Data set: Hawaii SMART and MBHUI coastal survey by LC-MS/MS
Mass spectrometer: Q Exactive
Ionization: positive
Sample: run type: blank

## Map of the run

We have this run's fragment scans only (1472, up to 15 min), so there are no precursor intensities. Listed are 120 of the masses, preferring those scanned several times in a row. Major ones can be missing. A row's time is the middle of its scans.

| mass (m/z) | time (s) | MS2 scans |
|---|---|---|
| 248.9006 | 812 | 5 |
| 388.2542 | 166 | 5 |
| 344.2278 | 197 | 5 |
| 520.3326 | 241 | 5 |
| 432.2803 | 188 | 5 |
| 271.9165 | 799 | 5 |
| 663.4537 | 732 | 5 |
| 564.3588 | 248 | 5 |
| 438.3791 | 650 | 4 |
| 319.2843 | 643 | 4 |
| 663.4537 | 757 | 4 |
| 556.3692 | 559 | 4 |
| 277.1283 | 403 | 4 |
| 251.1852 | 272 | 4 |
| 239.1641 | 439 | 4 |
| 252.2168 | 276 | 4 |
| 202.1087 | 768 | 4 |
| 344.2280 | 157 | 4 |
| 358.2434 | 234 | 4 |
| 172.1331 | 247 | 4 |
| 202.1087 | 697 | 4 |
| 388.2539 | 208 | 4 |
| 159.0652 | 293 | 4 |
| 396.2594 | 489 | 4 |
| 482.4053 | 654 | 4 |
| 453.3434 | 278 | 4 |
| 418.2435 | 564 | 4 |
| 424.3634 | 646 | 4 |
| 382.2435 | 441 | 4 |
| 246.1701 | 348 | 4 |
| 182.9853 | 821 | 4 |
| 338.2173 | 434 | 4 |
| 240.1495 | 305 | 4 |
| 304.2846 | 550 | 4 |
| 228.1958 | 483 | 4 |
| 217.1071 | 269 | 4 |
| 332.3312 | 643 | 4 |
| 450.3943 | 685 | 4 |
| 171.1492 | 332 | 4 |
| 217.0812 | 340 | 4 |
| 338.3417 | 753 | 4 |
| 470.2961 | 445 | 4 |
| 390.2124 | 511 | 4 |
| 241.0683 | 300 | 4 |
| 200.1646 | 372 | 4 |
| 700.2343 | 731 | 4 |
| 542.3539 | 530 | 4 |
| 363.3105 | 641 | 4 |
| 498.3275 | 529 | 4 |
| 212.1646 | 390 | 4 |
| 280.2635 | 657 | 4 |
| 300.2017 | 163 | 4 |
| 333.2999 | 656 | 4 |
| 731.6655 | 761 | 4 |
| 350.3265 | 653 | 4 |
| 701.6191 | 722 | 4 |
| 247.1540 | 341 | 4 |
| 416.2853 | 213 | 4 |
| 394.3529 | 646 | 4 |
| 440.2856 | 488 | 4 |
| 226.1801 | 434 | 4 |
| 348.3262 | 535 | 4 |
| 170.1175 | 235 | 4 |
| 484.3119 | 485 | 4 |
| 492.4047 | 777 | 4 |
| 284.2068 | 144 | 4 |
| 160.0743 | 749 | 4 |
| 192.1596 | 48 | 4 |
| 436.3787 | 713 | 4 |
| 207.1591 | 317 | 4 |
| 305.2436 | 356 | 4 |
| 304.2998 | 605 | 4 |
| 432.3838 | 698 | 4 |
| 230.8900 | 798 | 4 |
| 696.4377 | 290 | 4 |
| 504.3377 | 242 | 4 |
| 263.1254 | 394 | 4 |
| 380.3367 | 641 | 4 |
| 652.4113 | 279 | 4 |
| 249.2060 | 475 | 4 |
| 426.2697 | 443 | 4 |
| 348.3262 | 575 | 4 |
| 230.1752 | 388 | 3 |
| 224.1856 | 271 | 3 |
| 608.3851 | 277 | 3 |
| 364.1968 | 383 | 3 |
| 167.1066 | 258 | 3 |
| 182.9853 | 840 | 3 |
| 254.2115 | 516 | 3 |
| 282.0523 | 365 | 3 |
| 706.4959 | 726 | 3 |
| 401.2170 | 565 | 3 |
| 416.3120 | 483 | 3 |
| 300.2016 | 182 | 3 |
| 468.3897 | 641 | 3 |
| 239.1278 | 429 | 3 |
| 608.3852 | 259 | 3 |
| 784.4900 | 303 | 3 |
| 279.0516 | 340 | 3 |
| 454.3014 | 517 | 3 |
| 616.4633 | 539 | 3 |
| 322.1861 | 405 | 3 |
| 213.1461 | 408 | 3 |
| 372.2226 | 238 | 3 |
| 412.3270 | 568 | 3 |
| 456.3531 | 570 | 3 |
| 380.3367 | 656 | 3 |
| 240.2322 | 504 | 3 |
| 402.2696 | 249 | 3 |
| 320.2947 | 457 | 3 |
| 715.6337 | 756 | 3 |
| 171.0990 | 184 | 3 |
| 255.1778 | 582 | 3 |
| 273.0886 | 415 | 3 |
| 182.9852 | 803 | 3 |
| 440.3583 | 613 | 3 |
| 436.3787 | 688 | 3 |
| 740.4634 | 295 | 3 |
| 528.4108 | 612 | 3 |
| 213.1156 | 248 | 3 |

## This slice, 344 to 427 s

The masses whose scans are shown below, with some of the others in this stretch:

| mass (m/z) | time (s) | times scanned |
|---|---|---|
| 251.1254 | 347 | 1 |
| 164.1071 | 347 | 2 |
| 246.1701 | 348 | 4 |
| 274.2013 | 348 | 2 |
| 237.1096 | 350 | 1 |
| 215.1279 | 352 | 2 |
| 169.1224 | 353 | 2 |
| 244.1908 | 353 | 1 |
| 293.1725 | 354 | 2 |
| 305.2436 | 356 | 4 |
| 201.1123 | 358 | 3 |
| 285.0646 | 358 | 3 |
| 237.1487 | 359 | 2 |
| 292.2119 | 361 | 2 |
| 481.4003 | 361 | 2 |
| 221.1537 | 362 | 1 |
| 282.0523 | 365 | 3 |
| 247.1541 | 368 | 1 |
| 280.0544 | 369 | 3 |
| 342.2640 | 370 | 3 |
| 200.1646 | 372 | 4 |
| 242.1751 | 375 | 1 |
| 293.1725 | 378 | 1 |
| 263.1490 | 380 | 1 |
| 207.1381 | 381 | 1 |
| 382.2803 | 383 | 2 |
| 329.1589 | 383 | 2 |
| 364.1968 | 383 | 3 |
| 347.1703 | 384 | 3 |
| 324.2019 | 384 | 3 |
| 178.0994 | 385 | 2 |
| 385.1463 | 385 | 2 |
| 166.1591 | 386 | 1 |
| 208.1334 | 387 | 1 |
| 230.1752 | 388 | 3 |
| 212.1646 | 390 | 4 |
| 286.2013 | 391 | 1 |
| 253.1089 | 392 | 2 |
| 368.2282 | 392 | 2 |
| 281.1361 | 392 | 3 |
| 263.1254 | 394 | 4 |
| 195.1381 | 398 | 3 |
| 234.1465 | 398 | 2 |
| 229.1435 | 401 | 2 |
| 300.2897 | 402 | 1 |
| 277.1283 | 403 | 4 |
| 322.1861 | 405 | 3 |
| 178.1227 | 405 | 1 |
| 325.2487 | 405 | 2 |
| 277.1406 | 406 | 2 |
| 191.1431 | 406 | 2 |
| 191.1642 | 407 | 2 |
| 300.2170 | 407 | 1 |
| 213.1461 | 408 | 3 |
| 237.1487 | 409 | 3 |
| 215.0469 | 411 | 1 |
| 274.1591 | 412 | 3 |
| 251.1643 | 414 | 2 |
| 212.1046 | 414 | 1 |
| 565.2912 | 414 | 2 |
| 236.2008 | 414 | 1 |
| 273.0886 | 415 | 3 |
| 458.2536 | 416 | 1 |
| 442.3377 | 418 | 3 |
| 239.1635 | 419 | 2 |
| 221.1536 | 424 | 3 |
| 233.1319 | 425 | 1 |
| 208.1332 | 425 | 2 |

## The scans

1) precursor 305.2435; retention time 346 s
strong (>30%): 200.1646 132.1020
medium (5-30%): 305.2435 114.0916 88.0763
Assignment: Ion C15H33N2O4+, likely [M+H]+ of C15H32N2O4; structure open. Confidence 0.95. Class: Carboxylic acids and derivatives.
Peak assignments:
- 88.0763: C4H10NO+
- 114.0916: C6H12NO+
- 132.1020: C6H14NO2+
- 200.1646: C11H22NO2+
- 305.2435: C15H33N2O4+ (precursor)

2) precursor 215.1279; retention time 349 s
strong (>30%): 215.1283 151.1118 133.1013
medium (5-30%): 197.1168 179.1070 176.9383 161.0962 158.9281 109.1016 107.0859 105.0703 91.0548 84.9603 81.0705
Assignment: Tentatively the lipid FA 11:2;O2 (C11H18O4, [M+H]+). Confidence 0.60.
Peak assignments:
- 81.0705: C6H9+
- 91.0548: C7H7+
- 105.0703: C8H9+
- 107.0859: C8H11+
- 109.1016: C8H13+
- 133.1013: C10H13+
- 151.1118: C10H15O+ loss of CH2O2 + H2O
- 161.0962: C11H13O+ loss of 3 H2O
- 179.1070: C11H15O2+ loss of 2 H2O
- 215.1283: C11H19O4+ (precursor)

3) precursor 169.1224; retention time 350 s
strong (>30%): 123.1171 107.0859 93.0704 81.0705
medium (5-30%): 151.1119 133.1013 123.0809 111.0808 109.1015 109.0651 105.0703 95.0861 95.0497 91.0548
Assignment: Ion C10H17O2+, likely [M+H]+ of C10H16O2; structure open. Confidence 0.95.
Peak assignments:
- 81.0705: C6H9+ loss of C4H8O2
- 91.0548: C7H7+
- 93.0704: C7H9+ loss of C3H8O2
- 95.0497: C6H7O+ loss of C4H10O
- 95.0861: C7H11+ loss of C3H6O2
- 105.0703: C8H9+
- 107.0859: C8H11+ loss of C2H6O2
- 109.0651: C7H9O+ loss of C3H8O
- 109.1015: C8H13+ loss of C2H4O2
- 111.0808: C7H11O+ loss of C3H6O
- 123.0809: C8H11O+ loss of C2H6O
- 123.1171: C9H15+ loss of CH2O2
- 133.1013: C10H13+ loss of 2 H2O
- 151.1119: C10H15O+ loss of H2O

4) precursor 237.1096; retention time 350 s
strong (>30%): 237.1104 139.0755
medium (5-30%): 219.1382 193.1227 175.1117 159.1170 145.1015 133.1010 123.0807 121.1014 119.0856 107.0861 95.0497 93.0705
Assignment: Elutes with scan 2, and the two masses fit one molecule, C11H18O4, as [M+H]+ there and [M+Na]+ here. So this ion is probably C11H18NaO4+.
Peak assignments:
- 93.0705: C7H9+
- 95.0497: C6H7O+
- 107.0861: C8H11+
- 119.0856: C9H11+
- 121.1014: C9H13+
- 123.0807: C8H11O+
- 133.1010: C10H13+
- 139.0755: C8H11O2+ loss of C3H7NaO2
- 145.1015: C11H13+
- 237.1104: C11H18NaO4+ (precursor)

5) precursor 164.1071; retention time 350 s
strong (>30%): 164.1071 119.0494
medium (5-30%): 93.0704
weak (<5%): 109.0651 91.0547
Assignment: Composition C10H14NO+; not identified further. Confidence 1.00. Class: Benzene and substituted derivatives.
Peak assignments:
- 93.0704: C7H9+ loss of C3H5NO
- 109.0651: C7H9O+ loss of C3H5N
- 119.0494: C8H7O+ loss of C2H7N
- 164.1071: C10H14NO+ (precursor)

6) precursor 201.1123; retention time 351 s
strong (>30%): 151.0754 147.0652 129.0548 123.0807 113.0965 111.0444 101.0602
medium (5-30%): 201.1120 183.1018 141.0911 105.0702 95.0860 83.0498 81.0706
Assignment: Composition C10H17O4+; not identified further. Confidence 1.00.
Peak assignments:
- 81.0706: C6H9+
- 83.0498: C5H7O+
- 95.0860: C7H11+
- 101.0602: C5H9O2+
- 105.0702: C8H9+
- 111.0444: C6H7O2+ loss of C4H10O2
- 113.0965: C7H13O+ loss of C3H4O3
- 123.0807: C8H11O+ loss of C2H6O3
- 129.0548: C6H9O3+ loss of C4H8O
- 141.0911: C8H13O2+ loss of C2H4O2
- 147.0652: C6H11O4+ loss of C4H6
- 151.0754: C9H11O2+
- 183.1018: C10H15O3+ loss of H2O
- 201.1120: C10H17O4+ (precursor)

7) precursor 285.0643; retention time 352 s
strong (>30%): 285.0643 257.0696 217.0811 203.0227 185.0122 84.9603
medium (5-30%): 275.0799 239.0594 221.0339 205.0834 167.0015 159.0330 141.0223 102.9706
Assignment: Best ion formula, uncertain: C12H14ClN2O4+. Confidence 0.59.
Peak assignments:
- 102.9706: C2ClN2O+
- 141.0223: C6H6ClN2+
- 159.0330: C6H8ClN2O+
- 167.0015: C7H4ClN2O+
- 185.0122: C7H6ClN2O2+
- 203.0227: C7H8ClN2O3+ loss of C5H6O
- 221.0339: C7H10ClN2O4+ loss of C5H4
- 239.0594: C11H12ClN2O2+ loss of CH2O2
- 257.0696: C11H14ClN2O3+ loss of CO
- 285.0643: C12H14ClN2O4+ (precursor)

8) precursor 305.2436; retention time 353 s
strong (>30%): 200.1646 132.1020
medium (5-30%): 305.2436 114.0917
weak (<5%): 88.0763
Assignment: Ion C15H33N2O4+, likely [M+H]+ of C15H32N2O4; structure open. Confidence 0.95. Class: Carboxylic acids and derivatives.
Peak assignments:
- 88.0763: C4H10NO+
- 114.0917: C6H12NO+
- 132.1020: C6H14NO2+
- 200.1646: C11H22NO2+
- 305.2436: C15H33N2O4+ (precursor)

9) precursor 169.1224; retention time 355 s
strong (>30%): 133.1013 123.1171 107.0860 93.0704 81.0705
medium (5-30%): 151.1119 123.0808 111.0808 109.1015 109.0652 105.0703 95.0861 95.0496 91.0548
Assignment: Ion C10H17O2+, likely [M+H]+ of C10H16O2; structure open. Confidence 0.95.
Peak assignments:
- 81.0705: C6H9+ loss of C4H8O2
- 91.0548: C7H7+
- 93.0704: C7H9+ loss of C3H8O2
- 95.0496: C6H7O+ loss of C4H10O
- 95.0861: C7H11+ loss of C3H6O2
- 105.0703: C8H9+
- 107.0860: C8H11+ loss of C2H6O2
- 109.0652: C7H9O+ loss of C3H8O
- 109.1015: C8H13+ loss of C2H4O2
- 111.0808: C7H11O+ loss of C3H6O
- 123.0808: C8H11O+ loss of C2H6O
- 123.1171: C9H15+ loss of CH2O2
- 133.1013: C10H13+ loss of 2 H2O
- 151.1119: C10H15O+ loss of H2O

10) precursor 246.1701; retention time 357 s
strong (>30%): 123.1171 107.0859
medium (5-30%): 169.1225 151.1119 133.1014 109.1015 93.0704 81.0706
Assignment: Composition C12H24NO4+; not identified further. Confidence 1.00. Class: Prenol lipids.
Peak assignments:
- 81.0706: C6H9+
- 93.0704: C7H9+
- 107.0859: C8H11+
- 109.1015: C8H13+
- 123.1171: C9H15+
- 133.1014: C10H13+
- 151.1119: C10H15O+
- 169.1225: C10H17O2+ loss of C2H7NO2

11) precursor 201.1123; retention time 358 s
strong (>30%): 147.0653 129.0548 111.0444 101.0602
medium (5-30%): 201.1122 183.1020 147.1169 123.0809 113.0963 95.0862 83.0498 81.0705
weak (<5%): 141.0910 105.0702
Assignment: Composition C10H17O4+; not identified further. Confidence 1.00.
Peak assignments:
- 81.0705: C6H9+
- 83.0498: C5H7O+
- 95.0862: C7H11+
- 101.0602: C5H9O2+
- 105.0702: C8H9+
- 111.0444: C6H7O2+ loss of C4H10O2
- 113.0963: C7H13O+ loss of C3H4O3
- 123.0809: C8H11O+ loss of C2H6O3
- 129.0548: C6H9O3+ loss of C4H8O
- 141.0910: C8H13O2+ loss of C2H4O2
- 147.0653: C6H11O4+ loss of C4H6
- 183.1020: C10H15O3+ loss of H2O
- 201.1122: C10H17O4+ (precursor)

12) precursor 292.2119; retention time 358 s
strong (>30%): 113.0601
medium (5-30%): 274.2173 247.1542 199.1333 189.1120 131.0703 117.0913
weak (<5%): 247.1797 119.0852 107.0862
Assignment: Composition C14H30NO5+; not identified further. Confidence 0.99.
Peak assignments:
- 113.0601: C6H9O2+
- 117.0913: C6H13O2+
- 131.0703: C6H11O3+
- 189.1120: C9H17O4+
- 199.1333: C11H19O3+
- 247.1542: C12H23O5+ loss of C2H7N

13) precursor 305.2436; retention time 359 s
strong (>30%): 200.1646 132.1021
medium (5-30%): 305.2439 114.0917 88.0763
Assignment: Ion C15H33N2O4+, likely [M+H]+ of C15H32N2O4; structure open. Confidence 0.95. Class: Carboxylic acids and derivatives.
Peak assignments:
- 88.0763: C4H10NO+
- 114.0917: C6H12NO+
- 132.1021: C6H14NO2+
- 200.1646: C11H22NO2+
- 305.2439: C15H33N2O4+ (precursor)

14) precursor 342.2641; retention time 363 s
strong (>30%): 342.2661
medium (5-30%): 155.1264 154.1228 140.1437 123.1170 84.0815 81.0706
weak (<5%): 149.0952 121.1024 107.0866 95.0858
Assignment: Composition C19H36NO4+; not identified further. Confidence 1.00.
Peak assignments:
- 81.0706: C6H9+
- 84.0815: C5H10N+
- 95.0858: C7H11+
- 107.0866: C8H11+
- 121.1024: C9H13+
- 123.1170: C9H15+
- 140.1437: C9H18N+
- 154.1228: C9H16NO+
- 342.2661: C19H36NO4+ (precursor)

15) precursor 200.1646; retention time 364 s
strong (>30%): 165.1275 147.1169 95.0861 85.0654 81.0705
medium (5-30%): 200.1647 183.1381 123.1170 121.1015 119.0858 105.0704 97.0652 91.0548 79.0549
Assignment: Composition C11H22NO2+; not identified further. Confidence 0.96.
Peak assignments:
- 79.0549: C6H7+
- 81.0705: C6H9+
- 85.0654: C5H9O+
- 91.0548: C7H7+
- 95.0861: C7H11+
- 97.0652: C6H9O+
- 105.0704: C8H9+
- 119.0858: C9H11+
- 121.1015: C9H13+
- 123.1170: C9H15+ loss of C2H7NO2
- 147.1169: C11H15+ loss of 2 H2O + NH3
- 165.1275: C11H17O+ loss of H2O + NH3
- 183.1381: C11H19O2+ loss of NH3
- 200.1647: C11H22NO2+ (precursor)

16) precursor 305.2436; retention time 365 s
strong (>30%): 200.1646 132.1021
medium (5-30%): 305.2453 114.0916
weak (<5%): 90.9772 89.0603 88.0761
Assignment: Ion C15H33N2O4+, likely [M+H]+ of C15H32N2O4; structure open. Confidence 0.94. Class: Carboxylic acids and derivatives.
Peak assignments:
- 114.0916: C6H12NO+
- 132.1021: C6H14NO2+
- 200.1646: C11H22NO2+
- 305.2453: C15H33N2O4+ (precursor)

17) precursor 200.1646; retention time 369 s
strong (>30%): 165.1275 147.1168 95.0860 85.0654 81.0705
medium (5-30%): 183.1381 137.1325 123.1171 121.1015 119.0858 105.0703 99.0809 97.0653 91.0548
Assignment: Composition C11H22NO2+; not identified further. Confidence 0.96.
Peak assignments:
- 81.0705: C6H9+
- 85.0654: C5H9O+
- 91.0548: C7H7+
- 95.0860: C7H11+
- 97.0653: C6H9O+
- 99.0809: C6H11O+
- 105.0703: C8H9+
- 119.0858: C9H11+
- 121.1015: C9H13+
- 123.1171: C9H15+ loss of C2H7NO2
- 137.1325: C10H17+ loss of CH5NO2
- 147.1168: C11H15+ loss of 2 H2O + NH3
- 165.1275: C11H17O+ loss of H2O + NH3
- 183.1381: C11H19O2+ loss of NH3

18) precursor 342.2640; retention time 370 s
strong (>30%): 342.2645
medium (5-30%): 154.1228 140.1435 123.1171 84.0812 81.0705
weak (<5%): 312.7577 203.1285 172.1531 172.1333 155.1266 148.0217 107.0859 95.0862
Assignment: Composition C19H36NO4+; not identified further. Confidence 1.00.
Peak assignments:
- 81.0705: C6H9+
- 84.0812: C5H10N+
- 95.0862: C7H11+
- 107.0859: C8H11+
- 123.1171: C9H15+
- 140.1435: C9H18N+
- 154.1228: C9H16NO+
- 172.1333: C9H18NO2+
- 203.1285: C10H19O4+
- 342.2645: C19H36NO4+ (precursor)

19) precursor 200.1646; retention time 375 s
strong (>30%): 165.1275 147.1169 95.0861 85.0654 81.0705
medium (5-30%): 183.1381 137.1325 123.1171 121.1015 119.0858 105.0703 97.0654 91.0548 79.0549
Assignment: Composition C11H22NO2+; not identified further. Confidence 0.96.
Peak assignments:
- 79.0549: C6H7+
- 81.0705: C6H9+
- 85.0654: C5H9O+
- 91.0548: C7H7+
- 95.0861: C7H11+
- 97.0654: C6H9O+
- 105.0703: C8H9+
- 119.0858: C9H11+
- 121.1015: C9H13+
- 123.1171: C9H15+ loss of C2H7NO2
- 137.1325: C10H17+ loss of CH5NO2
- 147.1169: C11H15+ loss of 2 H2O + NH3
- 165.1275: C11H17O+ loss of H2O + NH3
- 183.1381: C11H19O2+ loss of NH3

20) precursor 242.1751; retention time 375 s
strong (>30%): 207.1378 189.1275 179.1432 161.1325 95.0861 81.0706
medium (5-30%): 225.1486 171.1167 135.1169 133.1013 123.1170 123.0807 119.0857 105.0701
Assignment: Composition C13H24NO3+; not identified further. Confidence 0.99.
Peak assignments:
- 81.0706: C6H9+
- 95.0861: C7H11+
- 105.0701: C8H9+
- 119.0857: C9H11+
- 123.0807: C8H11O+
- 123.1170: C9H15+
- 133.1013: C10H13+
- 135.1169: C10H15+
- 161.1325: C12H17+
- 171.1167: C13H15+
- 179.1432: C12H19O+ loss of CH5NO2
- 189.1275: C13H17O+ loss of 2 H2O + NH3
- 207.1378: C13H19O2+ loss of H2O + NH3
- 225.1486: C13H21O3+ loss of NH3

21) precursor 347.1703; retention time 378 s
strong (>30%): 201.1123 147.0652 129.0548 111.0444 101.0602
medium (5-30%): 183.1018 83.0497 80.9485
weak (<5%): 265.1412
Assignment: Ion C16H27O8+, likely [M+H]+ of C16H26O8; structure open. Confidence 0.92.
Peak assignments:
- 83.0497: C5H7O+
- 101.0602: C5H9O2+
- 111.0444: C6H7O2+
- 129.0548: C6H9O3+
- 147.0652: C6H11O4+
- 183.1018: C10H15O3+
- 201.1123: C10H17O4+
Possible structures for C16H26O8 [M+H]+ (probability):
- 6-[4-(5-carboxypentanoyloxy)butoxy]-6-oxohexanoic acid, O=C(O)CCCCC(=O)OCCCCOC(=O)CCCCC(=O)O 46%
- 6-[3-(5-carboxypentanoyloxy)butoxy]-6-oxohexanoic acid, CC(CCOC(=O)CCCCC(=O)O)OC(=O)CCCCC(=O)O 15%
- CC(COC(=O)CCCCC(=O)O)COC(=O)CCCCC(=O)O 5%
- other 34%

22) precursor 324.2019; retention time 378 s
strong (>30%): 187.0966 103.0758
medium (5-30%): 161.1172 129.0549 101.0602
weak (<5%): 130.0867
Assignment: Ion C14H30NO7+, likely [M+NH4]+ of C14H26O7; structure open. Confidence 0.97.
Peak assignments:
- 101.0602: C5H9O2+
- 103.0758: C5H11O2+
- 129.0549: C6H9O3+
- 161.1172: C8H17O3+

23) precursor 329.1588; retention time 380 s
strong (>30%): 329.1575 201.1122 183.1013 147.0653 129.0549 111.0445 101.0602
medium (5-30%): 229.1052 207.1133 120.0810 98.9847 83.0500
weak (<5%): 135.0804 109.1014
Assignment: Appears at about the same time as scan 21, and together they fit one molecule, C16H26O8, as [M+H]+ there and [M+H-H2O]+ here. From this scan alone: Neutral losses: C6H10O4 to 183.1013. Formula candidates: C16H25O7+, score 0.61. Top candidate: [M+H]+ of C16H24O7. If C16H25O7+: assigned ions: 201.1122 C10H17O4+, 183.1013 C10H15O3+, 147.0653 C6H11O4+, 129.0549 C6H9O3+, 111.0445 C6H7O2+, 101.0602 C5H9O2+, 83.0500 C5H7O+. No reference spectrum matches.

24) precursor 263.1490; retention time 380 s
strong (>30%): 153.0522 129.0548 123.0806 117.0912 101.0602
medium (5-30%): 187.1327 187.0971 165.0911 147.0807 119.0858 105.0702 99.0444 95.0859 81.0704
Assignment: Ion C12H23O6+, likely [M+H]+ of C12H22O6; structure open. Confidence 0.96.
Peak assignments:
- 81.0704: C6H9+
- 95.0859: C7H11+
- 99.0444: C5H7O2+
- 101.0602: C5H9O2+
- 105.0702: C8H9+
- 117.0912: C6H13O2+
- 119.0858: C9H11+
- 123.0806: C8H11O+
- 129.0548: C6H9O3+
- 147.0807: C10H11O+
- 165.0911: C10H13O2+
- 187.0971: C9H15O4+ loss of C3H8O2
- 187.1327: C10H19O3+ loss of C2H4O3

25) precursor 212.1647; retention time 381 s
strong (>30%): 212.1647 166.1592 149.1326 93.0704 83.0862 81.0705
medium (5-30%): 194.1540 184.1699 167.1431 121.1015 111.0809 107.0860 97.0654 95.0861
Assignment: Composition C12H22NO2+; not identified further. Confidence 1.00.
Peak assignments:
- 81.0705: C6H9+
- 83.0862: C6H11+
- 93.0704: C7H9+
- 95.0861: C7H11+
- 97.0654: C6H9O+
- 107.0860: C8H11+
- 111.0809: C7H11O+
- 121.1015: C9H13+ loss of C3H9NO2
- 149.1326: C11H17+ loss of CH5NO2
- 166.1592: C11H20N+ loss of CH2O2
- 167.1431: C11H19O+ loss of CH3NO
- 184.1699: C11H22NO+ loss of CO
- 194.1540: C12H20NO+ loss of H2O
- 212.1647: C12H22NO2+ (precursor)

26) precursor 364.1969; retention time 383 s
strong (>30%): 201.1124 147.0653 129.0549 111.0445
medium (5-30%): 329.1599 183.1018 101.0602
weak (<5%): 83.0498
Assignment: Appears at about the same time as scan 21, and the two masses fit one molecule, C16H26O8, as [M+H]+ there and [M+NH4]+ here. [M+NH4]+ of C16H26O8; best candidate, uncertain: 6-[4-(5-carboxypentanoyloxy)butoxy]-6-oxohexanoic acid, O=C(O)CCCCC(=O)OCCCCOC(=O)CCCCC(=O)O. Confidence 0.63. Class: Carboxylic acids and derivatives.
Peak assignments:
- 83.0498: C5H7O+
- 101.0602: C5H9O2+
- 111.0445: C6H7O2+
- 129.0549: C6H9O3+
- 147.0653: C6H11O4+
- 183.1018: C10H15O3+
- 201.1124: C10H17O4+
- 329.1599: C16H25O7+ loss of H2O + NH3
Possible structures for C16H26O8 [M+NH4]+ (probability):
- 6-[4-(5-carboxypentanoyloxy)butoxy]-6-oxohexanoic acid, O=C(O)CCCCC(=O)OCCCCOC(=O)CCCCC(=O)O 63%
- 6-[3-(5-carboxypentanoyloxy)butoxy]-6-oxohexanoic acid, CC(CCOC(=O)CCCCC(=O)O)OC(=O)CCCCC(=O)O 15%
- other 22%

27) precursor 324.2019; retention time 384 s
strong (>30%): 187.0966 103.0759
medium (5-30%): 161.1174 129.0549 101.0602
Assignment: Ion C14H30NO7+, likely [M+NH4]+ of C14H26O7; structure open. Confidence 0.97.
Peak assignments:
- 101.0602: C5H9O2+
- 103.0759: C5H11O2+
- 129.0549: C6H9O3+
- 161.1174: C8H17O3+

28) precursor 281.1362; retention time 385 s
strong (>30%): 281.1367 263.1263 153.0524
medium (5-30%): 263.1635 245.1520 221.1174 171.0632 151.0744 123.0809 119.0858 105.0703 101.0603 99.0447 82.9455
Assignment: Composition C13H22NaO5+; not identified further. Another ion of the same compound would help confirm this. Confidence 0.98.
Peak assignments:
- 99.0447: C5H7O2+
- 101.0603: C5H9O2+
- 105.0703: C8H9+
- 119.0858: C9H11+
- 123.0809: C8H11O+
- 151.0744: C7H12NaO2+
- 153.0524: C6H10NaO3+
- 171.0632: C6H12NaO4+
- 221.1174: C13H17O3+
- 263.1263: C13H20NaO4+ loss of H2O
- 281.1367: C13H22NaO5+ (precursor)

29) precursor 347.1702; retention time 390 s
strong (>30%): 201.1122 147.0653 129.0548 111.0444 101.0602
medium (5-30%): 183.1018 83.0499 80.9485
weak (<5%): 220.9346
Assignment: Comes out with scan 26, and together they fit one molecule, C16H26O8, as [M+NH4]+ there and [M+H]+ here. The ion is then C16H27O8+.
Peak assignments:
- 83.0499: C5H7O+
- 101.0602: C5H9O2+
- 111.0444: C6H7O2+
- 129.0548: C6H9O3+
- 147.0653: C6H11O4+
- 183.1018: C10H15O3+
- 201.1122: C10H17O4+
Possible structures for C16H26O8 [M+H]+ (probability):
- 6-[4-(5-carboxypentanoyloxy)butoxy]-6-oxohexanoic acid, O=C(O)CCCCC(=O)OCCCCOC(=O)CCCCC(=O)O 46%
- 6-[3-(5-carboxypentanoyloxy)butoxy]-6-oxohexanoic acid, CC(CCOC(=O)CCCCC(=O)O)OC(=O)CCCCC(=O)O 15%
- CC(COC(=O)CCCCC(=O)O)COC(=O)CCCCC(=O)O 5%
- other 34%

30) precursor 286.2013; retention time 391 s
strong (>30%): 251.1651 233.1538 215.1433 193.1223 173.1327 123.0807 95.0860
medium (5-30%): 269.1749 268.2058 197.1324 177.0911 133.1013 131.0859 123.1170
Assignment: Composition C15H28NO4+; not identified further. Confidence 1.00.
Peak assignments:
- 95.0860: C7H11+
- 123.0807: C8H11O+
- 123.1170: C9H15+
- 131.0859: C10H11+
- 133.1013: C10H13+
- 173.1327: C13H17+
- 193.1223: C12H17O2+
- 197.1324: C15H17+
- 215.1433: C15H19O+
- 233.1538: C15H21O2+ loss of 2 H2O + NH3
- 251.1651: C15H23O3+ loss of H2O + NH3
- 269.1749: C15H25O4+ loss of NH3

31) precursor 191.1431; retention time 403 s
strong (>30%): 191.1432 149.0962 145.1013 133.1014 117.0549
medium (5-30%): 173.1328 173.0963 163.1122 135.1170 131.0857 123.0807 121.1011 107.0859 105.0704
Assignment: Composition C13H19O+; not identified further. Confidence 1.00.
Peak assignments:
- 105.0704: C8H9+ loss of C5H10O
- 107.0859: C8H11+ loss of C5H8O
- 121.1011: C9H13+ loss of C4H6O
- 123.0807: C8H11O+ loss of C5H8
- 131.0857: C10H11+ loss of C3H8O
- 133.1014: C10H13+ loss of C3H6O
- 135.1170: C10H15+ loss of C3H4O
- 145.1013: C11H13+ loss of C2H6O
- 149.0962: C10H13O+ loss of C3H6
- 163.1122: C11H15O+ loss of C2H4
- 173.1328: C13H17+ loss of H2O
- 191.1432: C13H19O+ (precursor)

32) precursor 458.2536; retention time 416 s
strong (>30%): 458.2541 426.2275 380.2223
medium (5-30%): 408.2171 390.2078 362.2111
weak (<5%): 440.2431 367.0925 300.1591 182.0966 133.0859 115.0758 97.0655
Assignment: Best ion formula, uncertain: C26H36NO6+. Confidence 0.81.
Peak assignments:
- 97.0655: C6H9O+
- 115.0758: C6H11O2+
- 182.0966: C13H12N+
- 362.2111: C21H30O5+•
- 380.2223: C24H30NO3+ loss of C2H6O3
- 390.2078: C25H28NO3+
- 408.2171: C25H30NO4+
- 458.2541: C26H36NO6+ (precursor)

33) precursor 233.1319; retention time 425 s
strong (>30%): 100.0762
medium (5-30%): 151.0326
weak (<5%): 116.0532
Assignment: Low-mass fragments fit 100.0762 C5H10NO+. Formula candidates: C10H21N2O2S+, score 0.44. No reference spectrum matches.

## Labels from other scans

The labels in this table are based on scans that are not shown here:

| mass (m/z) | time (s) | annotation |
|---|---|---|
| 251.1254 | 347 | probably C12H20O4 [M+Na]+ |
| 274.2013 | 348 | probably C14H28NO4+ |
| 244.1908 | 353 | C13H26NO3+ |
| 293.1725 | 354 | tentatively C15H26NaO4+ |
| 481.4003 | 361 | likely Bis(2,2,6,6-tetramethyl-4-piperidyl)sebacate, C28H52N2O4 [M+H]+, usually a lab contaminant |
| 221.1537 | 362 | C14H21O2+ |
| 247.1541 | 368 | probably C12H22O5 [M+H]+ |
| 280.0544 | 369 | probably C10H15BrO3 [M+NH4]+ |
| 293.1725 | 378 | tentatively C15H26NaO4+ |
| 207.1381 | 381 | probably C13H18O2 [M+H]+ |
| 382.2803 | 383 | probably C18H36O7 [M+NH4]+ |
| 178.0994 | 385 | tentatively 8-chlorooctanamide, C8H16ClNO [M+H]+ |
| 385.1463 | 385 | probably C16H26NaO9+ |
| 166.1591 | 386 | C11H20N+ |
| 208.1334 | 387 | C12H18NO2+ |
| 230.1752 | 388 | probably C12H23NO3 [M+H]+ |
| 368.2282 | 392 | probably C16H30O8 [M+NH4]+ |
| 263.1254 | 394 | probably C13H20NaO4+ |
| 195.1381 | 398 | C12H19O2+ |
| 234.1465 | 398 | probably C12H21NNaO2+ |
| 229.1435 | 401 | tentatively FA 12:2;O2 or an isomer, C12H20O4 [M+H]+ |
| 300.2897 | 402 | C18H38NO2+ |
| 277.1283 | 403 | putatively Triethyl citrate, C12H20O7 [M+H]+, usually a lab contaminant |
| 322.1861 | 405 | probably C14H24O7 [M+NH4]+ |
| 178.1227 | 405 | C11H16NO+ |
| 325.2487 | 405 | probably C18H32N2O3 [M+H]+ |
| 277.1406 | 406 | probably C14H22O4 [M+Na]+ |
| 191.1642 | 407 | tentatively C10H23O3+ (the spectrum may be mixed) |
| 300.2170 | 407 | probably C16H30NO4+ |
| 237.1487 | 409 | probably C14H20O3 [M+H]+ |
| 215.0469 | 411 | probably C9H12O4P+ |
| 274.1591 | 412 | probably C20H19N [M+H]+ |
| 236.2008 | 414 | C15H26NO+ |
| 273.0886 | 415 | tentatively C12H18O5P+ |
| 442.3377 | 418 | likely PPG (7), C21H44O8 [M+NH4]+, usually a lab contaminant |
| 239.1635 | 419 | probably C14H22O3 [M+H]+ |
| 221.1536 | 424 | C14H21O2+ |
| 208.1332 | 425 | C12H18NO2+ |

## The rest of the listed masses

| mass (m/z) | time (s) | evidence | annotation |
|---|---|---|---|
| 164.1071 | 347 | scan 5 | C10H14NO+ |
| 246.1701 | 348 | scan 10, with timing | probably [M+NH4]+ of the molecule that gives 251.1254 (C12H20O4) |
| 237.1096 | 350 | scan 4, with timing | probably [M+Na]+ of the molecule that gives 215.1279 (tentatively FA 11:2;O2) |
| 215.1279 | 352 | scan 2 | tentatively FA 11:2;O2, C11H18O4 [M+H]+ |
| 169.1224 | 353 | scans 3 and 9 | probably C10H16O2 [M+H]+ |
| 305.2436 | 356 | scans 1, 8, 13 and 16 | probably C15H32N2O4 [M+H]+ |
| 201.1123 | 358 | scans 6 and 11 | C10H17O4+ |
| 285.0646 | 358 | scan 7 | tentatively C12H14ClN2O4+ |
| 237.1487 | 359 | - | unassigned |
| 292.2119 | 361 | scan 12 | C14H30NO5+ |
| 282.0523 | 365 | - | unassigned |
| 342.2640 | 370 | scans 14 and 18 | C19H36NO4+ |
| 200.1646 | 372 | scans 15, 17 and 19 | C11H22NO2+ |
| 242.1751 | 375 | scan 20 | C13H24NO3+ |
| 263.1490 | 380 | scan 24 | probably C12H22O6 [M+H]+ |
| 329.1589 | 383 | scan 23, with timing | probably [M+H-H2O]+ of the molecule that gives 364.1968 (C16H26O8), usually a lab contaminant |
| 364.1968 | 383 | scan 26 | tentatively 6-[4-(5-carboxypentanoyloxy)butoxy]-6-oxohexanoic acid, C16H26O8 [M+NH4]+, usually a lab contaminant |
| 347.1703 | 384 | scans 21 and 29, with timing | probably [M+H]+ of the molecule that gives 364.1968 (C16H26O8), usually a lab contaminant |
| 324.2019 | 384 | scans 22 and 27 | probably C14H26O7 [M+NH4]+ |
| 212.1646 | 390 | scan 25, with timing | probably [M+H-H2O]+ of the molecule that gives 230.1752 (C12H23NO3) |
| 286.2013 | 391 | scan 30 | C15H28NO4+ |
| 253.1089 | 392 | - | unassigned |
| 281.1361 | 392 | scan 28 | probably C13H22NaO5+ |
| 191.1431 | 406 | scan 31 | C13H19O+ |
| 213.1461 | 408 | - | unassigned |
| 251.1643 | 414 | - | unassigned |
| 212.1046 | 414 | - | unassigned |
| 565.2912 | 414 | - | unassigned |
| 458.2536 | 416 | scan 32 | tentatively C26H36NO6+ |
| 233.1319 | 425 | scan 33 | unassigned |

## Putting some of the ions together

- At 347 s, 2 masses probably come from one molecule, C12H20O4: 251.1254 [M+Na]+ and 246.1701 [M+NH4]+.
- At 352 s, 2 masses probably come from one molecule, tentatively FA 11:2;O2 (C11H18O4): 215.1279 [M+H]+ and 237.1096 [M+Na]+.
- At 383 s, 3 masses probably come from one molecule, tentatively 6-[4-(5-carboxypentanoyloxy)butoxy]-6-oxohexanoic acid (C16H26O8), usually a lab contaminant: 364.1968 [M+NH4]+, 347.1703 [M+H]+ and 329.1589 [M+H-H2O]+.
- At 388 s, 2 masses probably come from one molecule, C12H23NO3: 230.1752 [M+H]+ and 212.1646 [M+H-H2O]+.